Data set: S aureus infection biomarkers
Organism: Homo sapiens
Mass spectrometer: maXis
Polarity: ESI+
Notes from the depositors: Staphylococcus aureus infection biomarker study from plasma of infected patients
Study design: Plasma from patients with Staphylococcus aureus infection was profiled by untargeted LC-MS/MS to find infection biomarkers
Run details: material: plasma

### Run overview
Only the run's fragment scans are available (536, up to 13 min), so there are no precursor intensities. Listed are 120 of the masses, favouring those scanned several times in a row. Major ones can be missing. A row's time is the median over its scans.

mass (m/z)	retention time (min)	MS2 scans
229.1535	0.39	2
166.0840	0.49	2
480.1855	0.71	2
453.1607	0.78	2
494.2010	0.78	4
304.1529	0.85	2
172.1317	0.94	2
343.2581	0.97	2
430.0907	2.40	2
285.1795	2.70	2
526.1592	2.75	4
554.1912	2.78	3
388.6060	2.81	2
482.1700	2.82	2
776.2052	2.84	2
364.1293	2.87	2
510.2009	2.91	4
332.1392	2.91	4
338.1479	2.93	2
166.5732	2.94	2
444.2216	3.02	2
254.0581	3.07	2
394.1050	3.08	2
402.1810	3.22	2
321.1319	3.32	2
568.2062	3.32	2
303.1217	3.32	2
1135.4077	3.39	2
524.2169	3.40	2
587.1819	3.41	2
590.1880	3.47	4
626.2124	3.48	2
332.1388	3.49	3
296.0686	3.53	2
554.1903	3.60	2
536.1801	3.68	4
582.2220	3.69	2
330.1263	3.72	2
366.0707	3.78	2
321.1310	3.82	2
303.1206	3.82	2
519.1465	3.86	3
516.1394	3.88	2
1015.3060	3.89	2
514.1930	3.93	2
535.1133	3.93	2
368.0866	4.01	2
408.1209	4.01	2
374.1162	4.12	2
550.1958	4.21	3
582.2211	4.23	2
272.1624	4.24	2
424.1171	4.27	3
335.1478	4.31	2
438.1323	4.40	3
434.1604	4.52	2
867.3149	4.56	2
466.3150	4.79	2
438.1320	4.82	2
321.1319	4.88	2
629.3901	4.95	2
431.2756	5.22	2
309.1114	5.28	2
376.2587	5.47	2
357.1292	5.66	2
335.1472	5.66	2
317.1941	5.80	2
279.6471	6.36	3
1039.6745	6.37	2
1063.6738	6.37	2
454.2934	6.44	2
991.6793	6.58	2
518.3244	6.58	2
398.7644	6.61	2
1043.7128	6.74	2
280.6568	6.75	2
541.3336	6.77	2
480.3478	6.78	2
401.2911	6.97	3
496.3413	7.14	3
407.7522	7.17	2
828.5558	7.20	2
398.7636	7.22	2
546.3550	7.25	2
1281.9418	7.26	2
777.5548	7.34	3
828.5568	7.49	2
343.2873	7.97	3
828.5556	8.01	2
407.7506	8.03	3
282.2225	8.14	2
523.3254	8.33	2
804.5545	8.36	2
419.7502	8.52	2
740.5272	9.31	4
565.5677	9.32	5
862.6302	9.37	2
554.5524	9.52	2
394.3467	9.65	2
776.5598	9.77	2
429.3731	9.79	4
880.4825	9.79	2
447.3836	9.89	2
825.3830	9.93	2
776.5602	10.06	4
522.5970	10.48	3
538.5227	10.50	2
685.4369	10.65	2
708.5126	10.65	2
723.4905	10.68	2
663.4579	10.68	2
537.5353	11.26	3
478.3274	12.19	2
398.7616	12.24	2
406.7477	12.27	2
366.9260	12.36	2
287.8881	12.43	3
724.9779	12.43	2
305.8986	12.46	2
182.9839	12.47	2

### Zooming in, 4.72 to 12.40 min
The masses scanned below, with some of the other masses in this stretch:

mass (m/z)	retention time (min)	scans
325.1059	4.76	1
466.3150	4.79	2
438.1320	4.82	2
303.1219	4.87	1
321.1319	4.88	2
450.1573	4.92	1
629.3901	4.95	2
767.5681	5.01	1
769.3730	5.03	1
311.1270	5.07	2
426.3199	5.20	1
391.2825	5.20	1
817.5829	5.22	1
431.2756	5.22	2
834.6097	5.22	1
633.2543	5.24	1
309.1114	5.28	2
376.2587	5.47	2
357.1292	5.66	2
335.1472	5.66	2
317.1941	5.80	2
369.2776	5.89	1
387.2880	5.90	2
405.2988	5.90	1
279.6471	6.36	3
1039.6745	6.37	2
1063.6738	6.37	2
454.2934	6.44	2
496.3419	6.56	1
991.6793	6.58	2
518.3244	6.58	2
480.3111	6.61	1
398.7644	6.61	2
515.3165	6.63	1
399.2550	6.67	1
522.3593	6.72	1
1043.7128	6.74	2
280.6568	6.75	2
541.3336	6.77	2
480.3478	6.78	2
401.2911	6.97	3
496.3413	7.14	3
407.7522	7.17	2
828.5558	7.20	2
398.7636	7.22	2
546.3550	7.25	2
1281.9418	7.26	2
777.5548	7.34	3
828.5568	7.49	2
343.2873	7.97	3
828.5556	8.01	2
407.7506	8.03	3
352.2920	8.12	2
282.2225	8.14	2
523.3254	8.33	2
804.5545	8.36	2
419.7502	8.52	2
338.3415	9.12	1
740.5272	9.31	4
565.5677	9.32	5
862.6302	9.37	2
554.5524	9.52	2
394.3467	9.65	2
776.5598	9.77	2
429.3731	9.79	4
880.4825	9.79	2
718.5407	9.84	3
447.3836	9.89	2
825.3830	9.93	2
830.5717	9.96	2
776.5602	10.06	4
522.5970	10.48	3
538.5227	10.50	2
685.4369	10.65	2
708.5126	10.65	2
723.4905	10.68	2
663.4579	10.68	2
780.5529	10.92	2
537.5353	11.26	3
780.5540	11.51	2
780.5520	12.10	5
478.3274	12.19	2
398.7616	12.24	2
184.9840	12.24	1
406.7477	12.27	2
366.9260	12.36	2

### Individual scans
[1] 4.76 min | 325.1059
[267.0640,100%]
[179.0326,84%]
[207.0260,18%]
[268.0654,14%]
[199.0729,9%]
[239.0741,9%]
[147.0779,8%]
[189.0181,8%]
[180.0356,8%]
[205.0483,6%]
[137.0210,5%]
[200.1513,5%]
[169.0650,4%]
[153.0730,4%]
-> C19H17O5+; most likely C19H16O5 as [M+H]+. No structure assigned. (p = 0.97). Likely class: Coumarins and derivatives.
Chance of each structure for C19H16O5 [M+H]+: 0.46 6-hydroxywarfarin, CC(=O)CC(c1ccccc1)c1c(O)c2cc(O)ccc2oc1=O; 0.25 7-Hydroxywarfarin, CC(=O)CC(c1ccccc1)c1c(O)c2ccc(O)cc2oc1=O; 0.17 R-8-Hydroxywarfarin, CC(=O)CC(c1ccccc1)c1c(O)c2cccc(O)c2oc1=O; 0.12 not listed

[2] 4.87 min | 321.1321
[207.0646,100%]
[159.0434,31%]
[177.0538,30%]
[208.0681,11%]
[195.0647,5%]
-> [M+H]+ of C17H20O6; probably mycophenolic acid, COc1c(C)c2c(c(O)c1CC=C(C)CCC(=O)O)C(=O)OC2 or a near isomer. (p = 0.87). Likely class: Isocoumarans.
Chance of each structure for C17H20O6 [M+H]+: 0.41 mycophenolic acid, COc1c(C)c2c(c(O)c1CC=C(C)CCC(=O)O)C(=O)OC2; 0.59 not listed

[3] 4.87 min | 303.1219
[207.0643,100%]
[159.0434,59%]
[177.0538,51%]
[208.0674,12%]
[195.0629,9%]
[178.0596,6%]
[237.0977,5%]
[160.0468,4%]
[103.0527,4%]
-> Comes out with scan 2, and together they fit one molecule, C17H20O6, as [M+H]+ there and [M+H-H2O]+ here. [M+H-H2O]+ of C17H20O6: mycophenolic acid, COc1c(C)c2c(c(O)c1CC=C(C)CCC(=O)O)C(=O)OC2, or an isomer much like it. (p = 0.92).
Chance of each structure for C17H20O6 [M+H-H2O]+: 0.44 mycophenolic acid, COc1c(C)c2c(c(O)c1CC=C(C)CCC(=O)O)C(=O)OC2; 0.03 COc1c(C)c2c(c(O)c1CC=C(C)CCC(=O)O)CC(=O)O2; 0.53 not listed

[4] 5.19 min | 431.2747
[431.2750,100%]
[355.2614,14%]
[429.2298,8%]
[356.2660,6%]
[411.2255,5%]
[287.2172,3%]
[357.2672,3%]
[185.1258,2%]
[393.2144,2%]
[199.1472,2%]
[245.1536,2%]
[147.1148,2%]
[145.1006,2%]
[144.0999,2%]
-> Assigned product ions: 287.2172 C16H31O4+, 245.1536 C16H21O2+, 199.1472 C15H19+, 145.1006 C11H13+. Tentative composition C24H40NaO5+. (p = 0.54)

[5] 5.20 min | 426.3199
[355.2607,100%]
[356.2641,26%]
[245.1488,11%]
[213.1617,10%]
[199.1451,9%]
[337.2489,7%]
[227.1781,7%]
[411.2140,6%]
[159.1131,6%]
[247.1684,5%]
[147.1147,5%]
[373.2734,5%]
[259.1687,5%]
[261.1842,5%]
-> [M+NH4]+ of C24H40O5: cholic acid, CC(CCC(=O)O)C1CCC2C3C(O)CC4CC(O)CCC4(C)C3CC(O)C12C, or an isomer much like it. (p = 0.98). Likely class: Steroids and steroid derivatives.
Chance of each structure for C24H40O5 [M+NH4]+: 0.45 cholic acid, CC(CCC(=O)O)C1CCC2C3C(O)CC4CC(O)CCC4(C)C3CC(O)C12C; 0.10 Muricholic acid, CC(CCC(=O)O)C1CCC2C3C(O)C(O)C4CC(O)CCC4(C)C3CCC12C; 0.07 CC(CCC(=O)O)C1C(O)CC2C3C(O)CC4CCCCC4(C)C3CC(O)C21C; 0.05 CC(CCC(=O)O)C1CC(O)C2C3CCC4CC(O)CCC4(C)C3C(O)CC12C; 0.04 1,3,12-Trihydroxycholan-24-oic acid, CC(CCC(=O)O)C1CCC2C3CCC4CC(O)CC(O)C4(C)C3CC(O)C12C; 0.29 not listed

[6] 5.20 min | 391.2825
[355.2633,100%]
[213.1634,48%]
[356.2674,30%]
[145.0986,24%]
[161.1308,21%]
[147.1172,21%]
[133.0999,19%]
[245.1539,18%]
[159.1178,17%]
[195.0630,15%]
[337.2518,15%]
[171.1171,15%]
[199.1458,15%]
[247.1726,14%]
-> Comes out with scan 5, and the two masses fit one molecule, C24H40O5, as [M+NH4]+ there and [M+H-H2O]+ here. So this ion is probably C24H39O4+.
Chance of each structure: 0.16 3alpha,12alpha-Dihydroxy-5beta-chol-8-en-24-oic Acid, CC(CCC(=O)O)C1CCC2C3=C(CC(O)C21C)C1(C)CCC(O)CC1CC3 as [M+H]+; 0.10 cholic acid, CC(CCC(=O)O)C1CCC2C3C(O)CC4CC(O)CCC4(C)C3CC(O)C12C as [M+H-H2O]+; 0.03 avicholic acid, CC(CCC(=O)O)C1C(O)CC2C3C(O)CC4CC(O)CCC4(C)C3CCC21C as [M+H-H2O]+; 0.71 not listed

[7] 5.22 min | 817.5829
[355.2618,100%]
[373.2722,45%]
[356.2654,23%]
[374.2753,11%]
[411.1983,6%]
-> Comes out with scan 5, and together they fit one molecule, C24H40O5, as [M+NH4]+ there and [2M+H]+ here. That would make the ion C48H81O10+.

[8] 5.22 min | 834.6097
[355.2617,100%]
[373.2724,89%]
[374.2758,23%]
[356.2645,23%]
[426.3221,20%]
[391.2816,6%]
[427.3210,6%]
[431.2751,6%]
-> Comes out with scan 5, and together they fit one molecule, C24H40O5, as [M+NH4]+ there and [2M+NH4]+ here. So this ion is probably C48H84NO10+.

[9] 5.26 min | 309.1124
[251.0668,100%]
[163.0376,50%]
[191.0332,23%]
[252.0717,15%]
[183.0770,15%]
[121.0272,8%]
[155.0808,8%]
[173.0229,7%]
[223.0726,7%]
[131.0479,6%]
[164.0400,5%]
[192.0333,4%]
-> Peaks explained: 251.0668 C16H11O3+, 191.0332 C10H7O4+, 163.0376 C9H7O3+, 121.0272 C7H5O2+. C19H17O4+; most likely C19H16O4 as [M+H]+. No structure assigned. (p = 1.00)

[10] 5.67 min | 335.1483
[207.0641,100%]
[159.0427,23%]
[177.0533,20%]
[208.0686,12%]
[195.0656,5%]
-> [M+H]+ of C18H22O6; probably COC(=O)CCC(C)=CCc1c(O)c2c(c(C)c1OC)COC2=O or a near isomer. (p = 0.77).
Chance of each structure for C18H22O6 [M+H]+: 0.17 COC(=O)CCC(C)=CCc1c(O)c2c(c(C)c1OC)COC2=O; 0.06 COc1c(C)c2c(c(O)c1CC=C(C)CC(C)C(=O)O)C(=O)OC2; 0.04 COc1c(C)c2c(c(OC)c1CC=C(C)CCC(=O)O)C(=O)OC2; 0.04 COc1c(C)c2c(c(O)c1CC=C(C)C(C)CC(=O)O)C(=O)OC2; 0.69 not listed

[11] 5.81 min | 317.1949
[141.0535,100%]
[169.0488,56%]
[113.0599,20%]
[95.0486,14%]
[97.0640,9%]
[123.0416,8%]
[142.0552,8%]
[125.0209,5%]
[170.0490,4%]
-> C16H29O6+; most likely C16H28O6 as [M+H]+. No structure assigned. (p = 0.98)

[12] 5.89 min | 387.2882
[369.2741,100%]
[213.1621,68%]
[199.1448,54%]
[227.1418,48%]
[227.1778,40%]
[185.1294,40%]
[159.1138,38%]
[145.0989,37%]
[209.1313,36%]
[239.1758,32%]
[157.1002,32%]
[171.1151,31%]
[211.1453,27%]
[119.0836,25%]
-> Best structure, with high confidence: Cholic Acid, Methyl Ester, COC(=O)CCC(C)C1CCC2C3C(O)CC4CC(O)CCC4(C)C3CC(O)C12C (C25H42O5, [M+H-2H2O]+). (p = 0.91). Likely class: Steroids and steroid derivatives.
Chance of each structure for C25H42O5 [M+H-2H2O]+: 0.91 Cholic Acid, Methyl Ester, COC(=O)CCC(C)C1CCC2C3C(O)CC4CC(O)CCC4(C)C3CC(O)C12C; 0.09 not listed

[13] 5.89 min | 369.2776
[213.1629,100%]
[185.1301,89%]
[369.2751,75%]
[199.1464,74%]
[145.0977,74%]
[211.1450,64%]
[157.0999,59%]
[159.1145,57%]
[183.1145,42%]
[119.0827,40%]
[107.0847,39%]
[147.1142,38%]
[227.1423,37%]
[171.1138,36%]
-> Ion formula C25H37O2+; adduct and structure open. Another ion of the same compound would help confirm this. (p = 0.97)

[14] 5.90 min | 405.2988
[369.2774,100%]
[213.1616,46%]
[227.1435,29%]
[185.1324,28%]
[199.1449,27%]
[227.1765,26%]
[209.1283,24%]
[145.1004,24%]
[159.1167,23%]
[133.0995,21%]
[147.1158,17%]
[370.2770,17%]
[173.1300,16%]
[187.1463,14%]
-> Losses from the precursor: 2 H2O to 369.2774. [M+H-H2O]+ of C25H42O5; best candidate, uncertain: Cholic Acid, Methyl Ester, COC(=O)CCC(C)C1CCC2C3C(O)CC4CC(O)CCC4(C)C3CC(O)C12C. Another ion of the same compound would help confirm this. (p = 0.51)

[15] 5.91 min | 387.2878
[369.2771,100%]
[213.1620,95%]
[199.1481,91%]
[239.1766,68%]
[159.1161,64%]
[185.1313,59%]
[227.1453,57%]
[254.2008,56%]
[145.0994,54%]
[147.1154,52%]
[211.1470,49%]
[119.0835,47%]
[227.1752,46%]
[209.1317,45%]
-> Fragment formulas: 369.2771 C25H37O2+, 213.1620 C16H21+. Best structure, with high confidence: Cholic Acid, Methyl Ester, COC(=O)CCC(C)C1CCC2C3C(O)CC4CC(O)CCC4(C)C3CC(O)C12C (C25H42O5, [M+H-2H2O]+). (p = 0.91).
Chance of each structure for C25H42O5 [M+H-2H2O]+: 0.91 Cholic Acid, Methyl Ester, COC(=O)CCC(C)C1CCC2C3C(O)CC4CC(O)CCC4(C)C3CC(O)C12C; 0.09 not listed

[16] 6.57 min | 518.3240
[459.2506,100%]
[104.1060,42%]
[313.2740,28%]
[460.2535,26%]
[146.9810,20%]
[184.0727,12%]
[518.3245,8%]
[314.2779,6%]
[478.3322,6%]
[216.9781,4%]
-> [M+Na]+ of LPC 16:0, C24H50NO7P. (p = 0.96)

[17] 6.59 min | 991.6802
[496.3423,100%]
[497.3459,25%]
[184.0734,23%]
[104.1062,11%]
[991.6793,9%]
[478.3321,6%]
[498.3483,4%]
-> Comes out with scan 16, and together they fit one molecule, C24H50NO7P, as [M+Na]+ there and [2M+H]+ here. So this ion is probably C48H101N2O14P2+.

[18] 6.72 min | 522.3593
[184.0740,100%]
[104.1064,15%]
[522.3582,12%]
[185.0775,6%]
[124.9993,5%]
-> Ion formula C26H53NO7P+; adduct and structure open. (p = 1.00) Likely class: Glycerophospholipids.

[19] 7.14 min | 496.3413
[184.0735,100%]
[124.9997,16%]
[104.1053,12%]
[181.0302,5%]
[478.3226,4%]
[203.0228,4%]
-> Ion formula C24H51NO7P+; adduct and structure open. (p = 0.99)

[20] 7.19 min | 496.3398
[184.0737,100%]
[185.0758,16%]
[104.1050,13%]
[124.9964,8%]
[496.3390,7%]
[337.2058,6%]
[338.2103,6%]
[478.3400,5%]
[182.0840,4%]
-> Fragment formulas: 338.2103 C15H33NO5P+, 104.1050 C5H14NO+. Ion formula C24H51NO7P+; adduct and structure open. (p = 0.99)

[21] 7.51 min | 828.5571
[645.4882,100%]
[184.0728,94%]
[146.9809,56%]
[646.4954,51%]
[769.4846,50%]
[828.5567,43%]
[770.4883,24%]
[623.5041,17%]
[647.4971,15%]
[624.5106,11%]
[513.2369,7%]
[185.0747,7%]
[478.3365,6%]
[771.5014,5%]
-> Ion formula C46H80NNaO8P+; adduct and structure open. (p = 0.98)

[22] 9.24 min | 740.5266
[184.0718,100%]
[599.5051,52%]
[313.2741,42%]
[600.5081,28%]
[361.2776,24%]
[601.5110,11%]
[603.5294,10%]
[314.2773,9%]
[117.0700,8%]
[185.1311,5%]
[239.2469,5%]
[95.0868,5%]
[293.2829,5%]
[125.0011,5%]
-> Ion formula C41H75NO8P+; adduct and structure open. (p = 1.00)

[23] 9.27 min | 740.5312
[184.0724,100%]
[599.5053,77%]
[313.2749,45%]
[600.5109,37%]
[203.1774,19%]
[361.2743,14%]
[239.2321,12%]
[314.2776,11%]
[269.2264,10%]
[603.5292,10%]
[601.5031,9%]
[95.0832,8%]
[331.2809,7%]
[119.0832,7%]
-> Ion formula C41H75NO8P+; adduct and structure open. (p = 1.00)

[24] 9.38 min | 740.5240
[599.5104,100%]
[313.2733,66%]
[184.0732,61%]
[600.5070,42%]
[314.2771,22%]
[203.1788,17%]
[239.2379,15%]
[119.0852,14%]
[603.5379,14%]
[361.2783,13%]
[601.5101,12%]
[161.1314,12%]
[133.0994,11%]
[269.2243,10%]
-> Ion formula C41H75NO8P+; adduct and structure open. (p = 1.00)

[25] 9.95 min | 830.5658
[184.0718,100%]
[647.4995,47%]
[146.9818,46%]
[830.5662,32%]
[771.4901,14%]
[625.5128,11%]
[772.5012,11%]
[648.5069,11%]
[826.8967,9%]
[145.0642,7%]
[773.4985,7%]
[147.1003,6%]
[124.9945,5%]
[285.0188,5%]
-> Ion formula C46H82NNaO8P+; adduct and structure open. (p = 0.94)

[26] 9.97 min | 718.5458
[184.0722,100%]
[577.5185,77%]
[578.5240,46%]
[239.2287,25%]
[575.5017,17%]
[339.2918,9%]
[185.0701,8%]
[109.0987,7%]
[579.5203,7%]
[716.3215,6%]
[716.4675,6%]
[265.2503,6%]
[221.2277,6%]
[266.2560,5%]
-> C39H77NO8P+; most likely C39H76NO8P as [M+H]+. No structure assigned. (p = 0.97)

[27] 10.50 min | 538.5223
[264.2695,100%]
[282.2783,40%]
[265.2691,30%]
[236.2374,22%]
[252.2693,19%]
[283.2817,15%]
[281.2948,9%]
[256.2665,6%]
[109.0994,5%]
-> Probably Cer 34:1;O2, C34H67NO3, as [M+H]+. (p = 0.76)

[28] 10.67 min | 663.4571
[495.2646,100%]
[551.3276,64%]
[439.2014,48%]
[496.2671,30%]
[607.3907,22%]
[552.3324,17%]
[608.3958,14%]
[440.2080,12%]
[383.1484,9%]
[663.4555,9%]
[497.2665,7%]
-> Losses from the precursor: C4H8 to 607.3907. Likely Tris(2,4-di-tert-butylphenyl)phosphate, CC(C)(C)c1ccc(OP(=O)(Oc2ccc(C(C)(C)C)cc2C(C)(C)C)Oc2ccc(C(C)(C)C)cc2C(C)(C)C)c(C(C)(C)C)c1 (C42H63O4P, [M+H]+). (p = 0.84).
Chance of each structure for C42H63O4P [M+H]+: 0.84 Tris(2,4-di-tert-butylphenyl)phosphate, CC(C)(C)c1ccc(OP(=O)(Oc2ccc(C(C)(C)C)cc2C(C)(C)C)Oc2ccc(C(C)(C)C)cc2C(C)(C)C)c(C(C)(C)C)c1; 0.16 not listed

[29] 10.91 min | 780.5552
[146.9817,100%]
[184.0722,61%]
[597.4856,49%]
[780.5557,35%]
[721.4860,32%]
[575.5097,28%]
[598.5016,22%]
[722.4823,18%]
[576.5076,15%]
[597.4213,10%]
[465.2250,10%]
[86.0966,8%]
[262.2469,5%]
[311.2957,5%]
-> A weak lead: PC 36:5, C44H78NO8P, [M+H]+. (p = 0.57)

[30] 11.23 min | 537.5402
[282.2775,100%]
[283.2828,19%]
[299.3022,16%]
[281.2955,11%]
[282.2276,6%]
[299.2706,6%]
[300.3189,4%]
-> [M+H]+ of C34H68N2O2; a weak lead is N-[2-(hexadecanoylamino)ethyl]hexadecanamide, CCCCCCCCCCCCCCCC(=O)NCCNC(=O)CCCCCCCCCCCCCCC or something close to it. (p = 0.67)

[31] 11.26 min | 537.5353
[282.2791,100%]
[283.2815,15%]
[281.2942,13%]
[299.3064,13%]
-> Peaks explained: 299.3064 C18H39N2O+, 282.2791 C18H36NO+, 281.2942 C18H37N2+. [M+H]+ of C34H68N2O2; a weak lead is N-[2-(hexadecanoylamino)ethyl]hexadecanamide, CCCCCCCCCCCCCCCC(=O)NCCNC(=O)CCCCCCCCCCCCCCC or something close to it. (p = 0.68)

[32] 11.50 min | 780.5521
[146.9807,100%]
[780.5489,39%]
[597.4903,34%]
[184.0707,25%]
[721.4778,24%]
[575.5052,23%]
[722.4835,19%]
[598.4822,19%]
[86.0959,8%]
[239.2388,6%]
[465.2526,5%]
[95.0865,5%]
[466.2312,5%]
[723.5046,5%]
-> C42H80NNaO8P+; most likely C42H80NO8P as [M+Na]+. No structure assigned. (p = 0.95) Likely class: Glycerophospholipids.

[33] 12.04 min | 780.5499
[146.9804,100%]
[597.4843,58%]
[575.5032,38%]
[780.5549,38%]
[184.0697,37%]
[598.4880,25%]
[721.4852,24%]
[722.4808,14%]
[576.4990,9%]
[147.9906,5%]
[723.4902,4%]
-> C42H80NNaO8P+; most likely C42H80NO8P as [M+Na]+. No structure assigned. (p = 0.95)

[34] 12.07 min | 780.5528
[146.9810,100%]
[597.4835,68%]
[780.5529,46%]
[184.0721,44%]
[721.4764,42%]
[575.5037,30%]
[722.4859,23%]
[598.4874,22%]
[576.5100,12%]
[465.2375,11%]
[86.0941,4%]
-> Losses from the precursor: C3H9N to 721.4764. Tentative composition C44H79NO8P+. (p = 0.58) Likely class: Glycerophospholipids.

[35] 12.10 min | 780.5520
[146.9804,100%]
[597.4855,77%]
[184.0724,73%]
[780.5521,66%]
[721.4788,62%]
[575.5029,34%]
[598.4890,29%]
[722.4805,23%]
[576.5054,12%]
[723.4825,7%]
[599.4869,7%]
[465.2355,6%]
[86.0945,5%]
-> Peaks explained: 721.4788 C39H71NaO8P+, 465.2355 C23H39NaO6P+, 146.9804 C2H5NaO4P+. C42H80NNaO8P+; most likely C42H80NO8P as [M+Na]+. No structure assigned. (p = 0.94)

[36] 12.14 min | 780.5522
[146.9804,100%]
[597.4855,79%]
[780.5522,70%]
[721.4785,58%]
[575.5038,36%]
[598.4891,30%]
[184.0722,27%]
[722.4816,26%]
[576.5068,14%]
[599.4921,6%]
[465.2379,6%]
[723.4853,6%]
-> Losses from the precursor: C3H9N to 721.4785. Assigned product ions: 721.4785 C39H71NaO8P+, 146.9804 C2H5NaO4P+. C42H80NNaO8P+; most likely C42H80NO8P as [M+Na]+. No structure assigned. (p = 0.74) Likely class: Glycerophospholipids.

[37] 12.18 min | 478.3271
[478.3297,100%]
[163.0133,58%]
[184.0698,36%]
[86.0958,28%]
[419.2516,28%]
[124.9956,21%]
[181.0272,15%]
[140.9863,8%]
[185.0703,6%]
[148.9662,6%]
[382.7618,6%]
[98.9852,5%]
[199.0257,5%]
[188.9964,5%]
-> Losses from the precursor: C3H9N to 419.2516. A weak lead: LPC 16:0, C24H50NO7P, [M+H-H2O]+. This scan alone may not settle the call. (p = 0.64)

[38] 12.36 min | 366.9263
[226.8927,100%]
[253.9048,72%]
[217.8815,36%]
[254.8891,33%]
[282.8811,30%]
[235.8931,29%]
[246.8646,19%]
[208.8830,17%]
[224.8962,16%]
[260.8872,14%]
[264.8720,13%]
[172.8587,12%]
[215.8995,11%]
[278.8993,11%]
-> Reads as inorganic or metal-containing ion. (p = 0.80)

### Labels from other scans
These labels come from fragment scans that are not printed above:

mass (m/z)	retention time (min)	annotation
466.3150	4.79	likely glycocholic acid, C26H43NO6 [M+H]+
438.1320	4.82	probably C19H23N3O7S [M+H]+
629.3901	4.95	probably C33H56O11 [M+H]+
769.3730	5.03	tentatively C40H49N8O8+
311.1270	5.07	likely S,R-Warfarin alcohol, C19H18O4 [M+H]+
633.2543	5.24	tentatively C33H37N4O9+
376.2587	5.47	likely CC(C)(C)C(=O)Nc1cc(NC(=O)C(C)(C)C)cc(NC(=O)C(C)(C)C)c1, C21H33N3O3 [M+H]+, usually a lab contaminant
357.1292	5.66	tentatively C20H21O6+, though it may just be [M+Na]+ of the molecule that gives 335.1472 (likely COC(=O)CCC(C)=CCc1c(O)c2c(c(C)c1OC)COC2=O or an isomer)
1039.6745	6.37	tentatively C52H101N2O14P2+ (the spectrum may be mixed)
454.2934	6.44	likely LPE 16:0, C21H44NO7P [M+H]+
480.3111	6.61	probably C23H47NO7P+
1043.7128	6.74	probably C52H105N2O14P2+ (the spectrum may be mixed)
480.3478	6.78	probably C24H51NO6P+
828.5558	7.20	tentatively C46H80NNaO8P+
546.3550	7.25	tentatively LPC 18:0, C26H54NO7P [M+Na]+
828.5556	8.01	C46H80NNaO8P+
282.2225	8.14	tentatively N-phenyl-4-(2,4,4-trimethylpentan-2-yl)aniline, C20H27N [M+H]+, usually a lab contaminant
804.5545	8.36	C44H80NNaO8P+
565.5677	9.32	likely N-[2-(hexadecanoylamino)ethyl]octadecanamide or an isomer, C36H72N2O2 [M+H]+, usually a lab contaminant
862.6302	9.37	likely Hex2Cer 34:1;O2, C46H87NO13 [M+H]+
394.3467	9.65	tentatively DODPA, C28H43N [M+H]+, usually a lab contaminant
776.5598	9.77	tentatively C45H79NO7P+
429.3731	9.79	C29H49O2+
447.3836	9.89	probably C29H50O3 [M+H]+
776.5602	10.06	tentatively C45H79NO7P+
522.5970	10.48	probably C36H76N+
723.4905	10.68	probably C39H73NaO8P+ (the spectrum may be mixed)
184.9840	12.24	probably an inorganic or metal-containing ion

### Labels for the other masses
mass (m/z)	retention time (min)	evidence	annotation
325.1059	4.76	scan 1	probably C19H16O5 [M+H]+
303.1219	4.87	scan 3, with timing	probably [M+H-H2O]+ of the molecule that gives 321.1319 (likely mycophenolic acid or an isomer)
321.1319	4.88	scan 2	likely mycophenolic acid or an isomer, C17H20O6 [M+H]+
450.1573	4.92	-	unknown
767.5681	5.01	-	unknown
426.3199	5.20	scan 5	cholic acid or an isomer, C24H40O5 [M+NH4]+
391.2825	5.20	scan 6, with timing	probably [M+H-H2O]+ of the molecule that gives 426.3199 (cholic acid or an isomer)
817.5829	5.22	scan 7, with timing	probably [2M+H]+ of the molecule that gives 426.3199 (cholic acid or an isomer)
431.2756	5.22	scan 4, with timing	probably [M+Na]+ of the molecule that gives 426.3199 (cholic acid or an isomer)
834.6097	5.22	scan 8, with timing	probably [2M+NH4]+ of the molecule that gives 426.3199 (cholic acid or an isomer)
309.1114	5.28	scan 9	probably C19H16O4 [M+H]+
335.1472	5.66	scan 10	likely COC(=O)CCC(C)=CCc1c(O)c2c(c(C)c1OC)COC2=O or an isomer, C18H22O6 [M+H]+
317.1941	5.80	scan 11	probably C16H28O6 [M+H]+
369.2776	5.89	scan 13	probably C25H37O2+
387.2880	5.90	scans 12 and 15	Cholic Acid, Methyl Ester, C25H42O5 [M+H-2H2O]+
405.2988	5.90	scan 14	tentatively Cholic Acid, Methyl Ester, C25H42O5 [M+H-H2O]+
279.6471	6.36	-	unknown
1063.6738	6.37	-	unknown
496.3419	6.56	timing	probably [M+H]+ of the molecule that gives 518.3244 (LPC 16:0)
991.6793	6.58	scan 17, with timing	probably [2M+H]+ of the molecule that gives 518.3244 (LPC 16:0)
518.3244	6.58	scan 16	LPC 16:0, C24H50NO7P [M+Na]+
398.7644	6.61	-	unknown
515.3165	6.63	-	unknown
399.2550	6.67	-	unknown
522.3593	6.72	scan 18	C26H53NO7P+
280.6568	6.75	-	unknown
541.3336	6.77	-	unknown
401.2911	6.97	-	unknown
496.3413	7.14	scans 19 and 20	C24H51NO7P+
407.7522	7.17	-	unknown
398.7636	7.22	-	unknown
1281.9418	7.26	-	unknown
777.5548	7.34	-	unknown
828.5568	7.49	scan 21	C46H80NNaO8P+
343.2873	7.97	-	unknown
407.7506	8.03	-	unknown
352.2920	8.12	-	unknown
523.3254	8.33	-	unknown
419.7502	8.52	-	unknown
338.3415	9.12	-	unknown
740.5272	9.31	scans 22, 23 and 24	C41H75NO8P+
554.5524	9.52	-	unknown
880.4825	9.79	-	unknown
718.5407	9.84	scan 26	probably C39H76NO8P [M+H]+
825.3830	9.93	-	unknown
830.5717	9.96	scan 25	C46H82NNaO8P+
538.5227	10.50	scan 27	likely Cer 34:1;O2, C34H67NO3 [M+H]+
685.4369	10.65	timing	probably [M+Na]+ of the molecule that gives 663.4579 (likely Tris(2,4-di-tert-butylphenyl)phosphate), usually a lab contaminant
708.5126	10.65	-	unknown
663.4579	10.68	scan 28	likely Tris(2,4-di-tert-butylphenyl)phosphate, C42H63O4P [M+H]+, usually a lab contaminant
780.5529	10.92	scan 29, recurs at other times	tentatively PC 36:5, C44H78NO8P [M+H]+ (perhaps background, or a peak's tail)
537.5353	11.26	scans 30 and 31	tentatively N-[2-(hexadecanoylamino)ethyl]hexadecanamide or an isomer, C34H68N2O2 [M+H]+, usually a lab contaminant
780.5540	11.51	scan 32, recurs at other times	probably C42H80NO8P [M+Na]+ (perhaps background, or a peak's tail)
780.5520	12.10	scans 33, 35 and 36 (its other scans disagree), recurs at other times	probably C42H80NO8P [M+Na]+ (perhaps background, or a peak's tail)
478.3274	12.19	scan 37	tentatively LPC 16:0, C24H50NO7P [M+H-H2O]+
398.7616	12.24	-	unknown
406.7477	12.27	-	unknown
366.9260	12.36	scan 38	probably an inorganic or metal-containing ion

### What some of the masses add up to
- At 4.88 min, 2 masses probably come from one molecule, likely mycophenolic acid or an isomer (C17H20O6): 321.1319 [M+H]+ and 303.1219 [M+H-H2O]+.
- At 5.20 min, 5 masses probably come from one molecule, cholic acid or an isomer (C24H40O5): 426.3199 [M+NH4]+, 431.2756 [M+Na]+, 391.2825 [M+H-H2O]+, 817.5829 [2M+H]+ and 834.6097 [2M+NH4]+.
- At 6.58 min, 3 masses probably come from one molecule, LPC 16:0 (C24H50NO7P): 518.3244 [M+Na]+, 496.3419 [M+H]+ and 991.6793 [2M+H]+.
- At 10.68 min, 2 masses probably come from one molecule, likely Tris(2,4-di-tert-butylphenyl)phosphate (C42H63O4P), usually a lab contaminant: 663.4579 [M+H]+ and 685.4369 [M+Na]+.